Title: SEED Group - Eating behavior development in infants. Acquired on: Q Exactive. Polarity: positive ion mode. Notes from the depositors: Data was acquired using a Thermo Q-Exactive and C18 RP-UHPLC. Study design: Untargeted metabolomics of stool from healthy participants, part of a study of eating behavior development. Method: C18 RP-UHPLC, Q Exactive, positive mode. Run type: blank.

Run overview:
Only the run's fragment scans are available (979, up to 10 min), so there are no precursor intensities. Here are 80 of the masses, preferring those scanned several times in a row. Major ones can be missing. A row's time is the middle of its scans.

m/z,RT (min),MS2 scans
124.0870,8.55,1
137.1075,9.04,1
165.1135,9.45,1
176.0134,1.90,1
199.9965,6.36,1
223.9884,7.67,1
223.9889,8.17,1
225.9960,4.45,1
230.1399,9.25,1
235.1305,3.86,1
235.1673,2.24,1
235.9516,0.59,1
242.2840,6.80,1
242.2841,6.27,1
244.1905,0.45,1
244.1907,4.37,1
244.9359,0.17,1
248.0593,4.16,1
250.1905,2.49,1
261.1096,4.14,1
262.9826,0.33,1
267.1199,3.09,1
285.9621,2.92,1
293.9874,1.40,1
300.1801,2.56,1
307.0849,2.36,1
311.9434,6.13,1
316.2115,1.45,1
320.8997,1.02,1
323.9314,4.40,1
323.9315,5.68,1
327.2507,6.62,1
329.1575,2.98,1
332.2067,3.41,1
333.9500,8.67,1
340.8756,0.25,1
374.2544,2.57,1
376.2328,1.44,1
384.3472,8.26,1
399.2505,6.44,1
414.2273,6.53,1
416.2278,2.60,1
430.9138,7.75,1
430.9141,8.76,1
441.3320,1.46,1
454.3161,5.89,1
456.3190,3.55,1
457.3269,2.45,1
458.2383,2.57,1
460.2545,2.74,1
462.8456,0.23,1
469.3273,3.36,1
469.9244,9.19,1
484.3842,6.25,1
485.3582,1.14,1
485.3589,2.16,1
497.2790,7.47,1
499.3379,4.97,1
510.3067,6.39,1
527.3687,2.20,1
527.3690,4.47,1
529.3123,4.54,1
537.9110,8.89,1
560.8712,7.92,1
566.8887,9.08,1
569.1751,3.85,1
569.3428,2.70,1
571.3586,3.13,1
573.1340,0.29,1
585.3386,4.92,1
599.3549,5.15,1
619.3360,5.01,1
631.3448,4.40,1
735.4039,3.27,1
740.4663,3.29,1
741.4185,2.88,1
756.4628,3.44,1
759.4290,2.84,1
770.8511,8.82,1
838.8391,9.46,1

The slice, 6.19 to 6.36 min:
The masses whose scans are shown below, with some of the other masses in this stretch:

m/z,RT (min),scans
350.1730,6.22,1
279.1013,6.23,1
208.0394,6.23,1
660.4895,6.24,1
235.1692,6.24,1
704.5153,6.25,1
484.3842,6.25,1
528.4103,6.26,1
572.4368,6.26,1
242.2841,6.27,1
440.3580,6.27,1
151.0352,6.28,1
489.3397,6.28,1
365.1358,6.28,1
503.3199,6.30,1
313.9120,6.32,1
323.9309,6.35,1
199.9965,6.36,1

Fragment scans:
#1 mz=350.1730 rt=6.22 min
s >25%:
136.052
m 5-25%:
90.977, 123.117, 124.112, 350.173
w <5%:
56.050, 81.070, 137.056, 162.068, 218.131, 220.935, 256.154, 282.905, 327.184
Small ions: 124.112 C8H14N+, 123.117 C9H15+.

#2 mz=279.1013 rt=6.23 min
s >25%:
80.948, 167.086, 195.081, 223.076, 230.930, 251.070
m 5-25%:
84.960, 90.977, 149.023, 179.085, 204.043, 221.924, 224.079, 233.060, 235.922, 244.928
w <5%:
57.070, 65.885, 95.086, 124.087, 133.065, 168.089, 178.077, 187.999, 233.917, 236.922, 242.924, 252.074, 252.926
Ion C18H15O3+, likely [M+H]+ of C18H14O3; structure open. (p = 0.78).
Peaks:
251.070 C16H11O3+ loss of C2H4
233.060 C16H9O2+ loss of C2H6O
223.076 C15H11O2+ loss of C3H4O
195.081 C14H11O+ loss of C4H4O2
179.085 C14H11+ loss of C4H4O3
167.086 C13H11+ loss of C5H4O3
149.023 C8H5O3+ loss of C10H10
133.065 C9H9O+ loss of C9H6O2
Candidates for C18H14O3 [M+H]+, with the chance of each:
2-ethoxy-3-phenylnaphthalene-1,4-dione, CCOC1=C(c2ccccc2)C(=O)c2ccccc2C1=O, p=0.10
2-ethoxy-6-phenylnaphthalene-1,4-dione, CCOC1=CC(=O)c2cc(-c3ccccc3)ccc2C1=O, p=0.03
other, p=0.87

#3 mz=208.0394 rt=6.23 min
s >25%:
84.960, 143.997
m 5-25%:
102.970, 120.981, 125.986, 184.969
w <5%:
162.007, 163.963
Reads as calcium adduct ion (CaC7H10N3O2+). (p = 0.80)

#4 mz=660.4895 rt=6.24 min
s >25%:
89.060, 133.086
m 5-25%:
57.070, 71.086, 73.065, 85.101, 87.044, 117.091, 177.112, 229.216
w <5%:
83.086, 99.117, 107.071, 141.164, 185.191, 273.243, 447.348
[M+NH4]+ of C32H66O12; a weak lead is CCCCCCCCCCOCCOCCOCCOCCOCCOCCOCCOCCOCCOCCOCCO or something close to it. (p = 0.61). Class: Organooxygen compounds.
Peaks:
229.216 C14H29O2+
177.112 C8H17O4+
133.086 C6H13O3+
117.091 C6H13O2+
89.060 C4H9O2+
87.044 C4H7O2+
85.101 C6H13+
73.065 C4H9O+
71.086 C5H11+
57.070 C4H9+

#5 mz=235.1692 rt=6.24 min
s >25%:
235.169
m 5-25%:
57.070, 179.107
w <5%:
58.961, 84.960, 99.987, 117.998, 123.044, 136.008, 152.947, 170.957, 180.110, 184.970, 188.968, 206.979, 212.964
Composition C15H23O2+; not identified further. This scan alone may not settle the call. (p = 0.98).
Peaks:
235.169 C15H23O2+ precursor
179.107 C11H15O2+ loss of C4H8
123.044 C7H7O2+ loss of C8H16
57.070 C4H9+ loss of C11H14O2
Candidates for C15H22O2 [M+H]+, with the chance of each:
3,5-Ditert-butyl-4-hydroxybenzaldehyde, CC(C)(C)c1cc(C=O)cc(C(C)(C)C)c1O, p=0.23
Petasol, C=C(C)C1CC2(C)C(=CC1=O)CCC(O)C2C, p=0.16
3,5-Di-tert-butylsalicylaldehyde, CC(C)(C)c1cc(C=O)c(O)c(C(C)(C)C)c1, p=0.06
other, p=0.55

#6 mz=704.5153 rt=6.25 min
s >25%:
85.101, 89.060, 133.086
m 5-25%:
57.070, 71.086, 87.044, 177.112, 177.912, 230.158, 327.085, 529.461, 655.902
[M+NH4]+ of C34H70O13; a weak lead is CCCCCCCCCCOCCOCCOCCOCCOCCOCCOCCOCCOCCOCCOCCOCCO or something close to it. (p = 0.57). Class: Organooxygen compounds.
Peaks:
177.112 C8H17O4+
133.086 C6H13O3+
89.060 C4H9O2+
87.044 C4H7O2+
85.101 C6H13+
71.086 C5H11+
57.070 C4H9+

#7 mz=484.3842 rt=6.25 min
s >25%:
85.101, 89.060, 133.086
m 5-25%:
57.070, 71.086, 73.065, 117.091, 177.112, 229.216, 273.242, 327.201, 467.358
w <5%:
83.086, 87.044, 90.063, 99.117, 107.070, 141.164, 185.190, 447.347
[M+NH4]+ of C24H50O8; a weak lead is CCCCCCCCCCOCCOCCOCCOCCOCCOCCOCCO or something close to it. (p = 0.68). Class: Organooxygen compounds.
Peaks:
467.358 C24H51O8+ loss of NH3
327.201 C14H31O8+ loss of C10H23N
229.216 C14H29O2+
185.190 C12H25O+
177.112 C8H17O4+
133.086 C6H13O3+
117.091 C6H13O2+
89.060 C4H9O2+
85.101 C6H13+
73.065 C4H9O+
71.086 C5H11+
57.070 C4H9+

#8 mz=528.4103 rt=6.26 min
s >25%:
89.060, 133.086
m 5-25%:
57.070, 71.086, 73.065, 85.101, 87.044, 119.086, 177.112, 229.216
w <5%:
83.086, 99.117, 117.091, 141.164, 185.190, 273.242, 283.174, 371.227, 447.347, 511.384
Likely CCCCCCCCCCOCCOCCOCCOCCOCCOCCOCCOCCO or a close isomer (C26H54O9, [M+NH4]+). (p = 0.71). Class: Organooxygen compounds.
Peaks:
511.384 C26H55O9+ loss of NH3
273.242 C16H33O3+
229.216 C14H29O2+
177.112 C8H17O4+
133.086 C6H13O3+
119.086 C9H11+
117.091 C6H13O2+
89.060 C4H9O2+
87.044 C4H7O2+
85.101 C6H13+
73.065 C4H9O+
71.086 C5H11+
57.070 C4H9+

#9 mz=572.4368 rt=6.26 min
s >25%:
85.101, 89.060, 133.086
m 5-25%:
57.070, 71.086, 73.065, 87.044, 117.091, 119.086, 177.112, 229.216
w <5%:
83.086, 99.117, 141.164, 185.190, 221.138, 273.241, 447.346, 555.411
[M+NH4]+ of C28H58O10; a weak lead is CCCCCCCCCCOCCOCCOCCOCCOCCOCCOCCOCCOCCO or something close to it. (p = 0.53). Class: Organooxygen compounds.
Peaks:
229.216 C14H29O2+
177.112 C8H17O4+
133.086 C6H13O3+
119.086 C9H11+
117.091 C6H13O2+
89.060 C4H9O2+
87.044 C4H7O2+
85.101 C6H13+
73.065 C4H9O+
71.086 C5H11+
57.070 C4H9+

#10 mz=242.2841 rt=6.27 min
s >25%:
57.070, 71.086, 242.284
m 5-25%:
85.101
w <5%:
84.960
Composition C16H36N+; not identified further. (p = 1.00). Class: Organonitrogen compounds.
Peaks:
242.284 C16H36N+ precursor
85.101 C6H13+ loss of C10H23N
71.086 C5H11+ loss of C11H25N
57.070 C4H9+ loss of C12H27N

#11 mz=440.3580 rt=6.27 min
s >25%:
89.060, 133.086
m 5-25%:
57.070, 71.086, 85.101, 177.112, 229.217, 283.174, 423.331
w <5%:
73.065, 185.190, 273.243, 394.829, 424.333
[M+NH4]+ of C22H46O7; a weak lead is CCCCCCCCCCOCCOCCOCCOCCOCCOCCO or something close to it. (p = 0.51). Class: Organooxygen compounds.
Peaks:
423.331 C22H47O7+ loss of NH3
283.174 C12H27O7+ loss of C10H23N
229.217 C14H29O2+
177.112 C8H17O4+
133.086 C6H13O3+
89.060 C4H9O2+
85.101 C6H13+
71.086 C5H11+
57.070 C4H9+
Candidates for C22H46O7 [M+NH4]+, with the chance of each:
CCCCCCCCCCOCCOCCOCCOCCOCCOCCO, p=0.43
CC(C)CCCCCCCOCCOCCOCCOCCOCCOCCO, p=0.06
other, p=0.51

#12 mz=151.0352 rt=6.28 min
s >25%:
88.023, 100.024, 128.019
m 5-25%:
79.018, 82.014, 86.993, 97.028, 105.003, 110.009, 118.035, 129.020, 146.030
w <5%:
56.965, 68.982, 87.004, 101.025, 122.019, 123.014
Reads as magnesium adduct ion (MgC5H7N2O2+). This scan alone may not settle the call. (p = 0.80)

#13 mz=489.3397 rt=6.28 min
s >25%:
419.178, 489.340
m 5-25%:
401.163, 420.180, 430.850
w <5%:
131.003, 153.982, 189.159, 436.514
Elutes with scan 7, and together they fit one molecule, C24H50O8, as [M+NH4]+ there and [M+Na]+ here. The ion is then C24H50NaO8+.

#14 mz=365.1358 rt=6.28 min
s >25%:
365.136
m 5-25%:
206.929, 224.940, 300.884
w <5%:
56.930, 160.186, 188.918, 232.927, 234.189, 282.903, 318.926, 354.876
Best ion formula, uncertain: C20H22NaO5+. This scan alone may not settle the call.

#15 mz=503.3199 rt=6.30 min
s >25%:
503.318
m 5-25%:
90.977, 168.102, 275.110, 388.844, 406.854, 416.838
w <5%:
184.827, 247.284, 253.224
Best ion formula, uncertain: C24H48NaO9+. This scan alone may not settle the call.

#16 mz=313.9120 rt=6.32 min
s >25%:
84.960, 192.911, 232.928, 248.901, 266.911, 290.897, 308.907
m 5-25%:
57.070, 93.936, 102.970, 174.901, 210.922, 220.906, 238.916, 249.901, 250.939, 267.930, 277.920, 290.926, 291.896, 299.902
Likely inorganic or metal-containing ion. (p = 0.80)

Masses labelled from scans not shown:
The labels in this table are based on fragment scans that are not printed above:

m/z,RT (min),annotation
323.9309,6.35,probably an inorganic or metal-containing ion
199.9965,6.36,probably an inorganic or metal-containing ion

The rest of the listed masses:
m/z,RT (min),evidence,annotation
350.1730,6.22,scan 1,unknown
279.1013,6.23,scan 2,probably C18H14O3 [M+H]+
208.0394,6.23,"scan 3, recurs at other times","probably a calcium adduct ion (perhaps background, or a peak's tail)"
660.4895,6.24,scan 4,"tentatively CCCCCCCCCCOCCOCCOCCOCCOCCOCCOCCOCCOCCOCCOCCO or an isomer, C32H66O12 [M+NH4]+, usually a lab contaminant"
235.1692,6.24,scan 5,probably C15H23O2+
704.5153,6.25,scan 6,"tentatively CCCCCCCCCCOCCOCCOCCOCCOCCOCCOCCOCCOCCOCCOCCOCCO or an isomer, C34H70O13 [M+NH4]+, usually a lab contaminant"
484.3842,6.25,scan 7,"tentatively CCCCCCCCCCOCCOCCOCCOCCOCCOCCOCCO or an isomer, C24H50O8 [M+NH4]+, usually a lab contaminant"
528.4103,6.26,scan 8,"likely CCCCCCCCCCOCCOCCOCCOCCOCCOCCOCCOCCO or an isomer, C26H54O9 [M+NH4]+, usually a lab contaminant"
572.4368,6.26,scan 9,"tentatively CCCCCCCCCCOCCOCCOCCOCCOCCOCCOCCOCCOCCO or an isomer, C28H58O10 [M+NH4]+, usually a lab contaminant"
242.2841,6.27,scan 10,C16H36N+
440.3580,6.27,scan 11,"tentatively CCCCCCCCCCOCCOCCOCCOCCOCCOCCO or an isomer, C22H46O7 [M+NH4]+, usually a lab contaminant"
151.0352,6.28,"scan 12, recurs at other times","probably a magnesium adduct ion (perhaps background, or a peak's tail)"
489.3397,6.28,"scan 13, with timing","probably [M+Na]+ of the molecule that gives 484.3842 (tentatively CCCCCCCCCCOCCOCCOCCOCCOCCOCCOCCO or an isomer), usually a lab contaminant"
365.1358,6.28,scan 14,tentatively C20H22NaO5+
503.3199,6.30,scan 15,tentatively C24H48NaO9+
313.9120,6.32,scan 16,probably an inorganic or metal-containing ion

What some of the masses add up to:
- At 6.25 min, 2 masses probably come from one molecule, tentatively CCCCCCCCCCOCCOCCOCCOCCOCCOCCOCCO or an isomer (C24H50O8), usually a lab contaminant: 484.3842 [M+NH4]+ and 489.3397 [M+Na]+.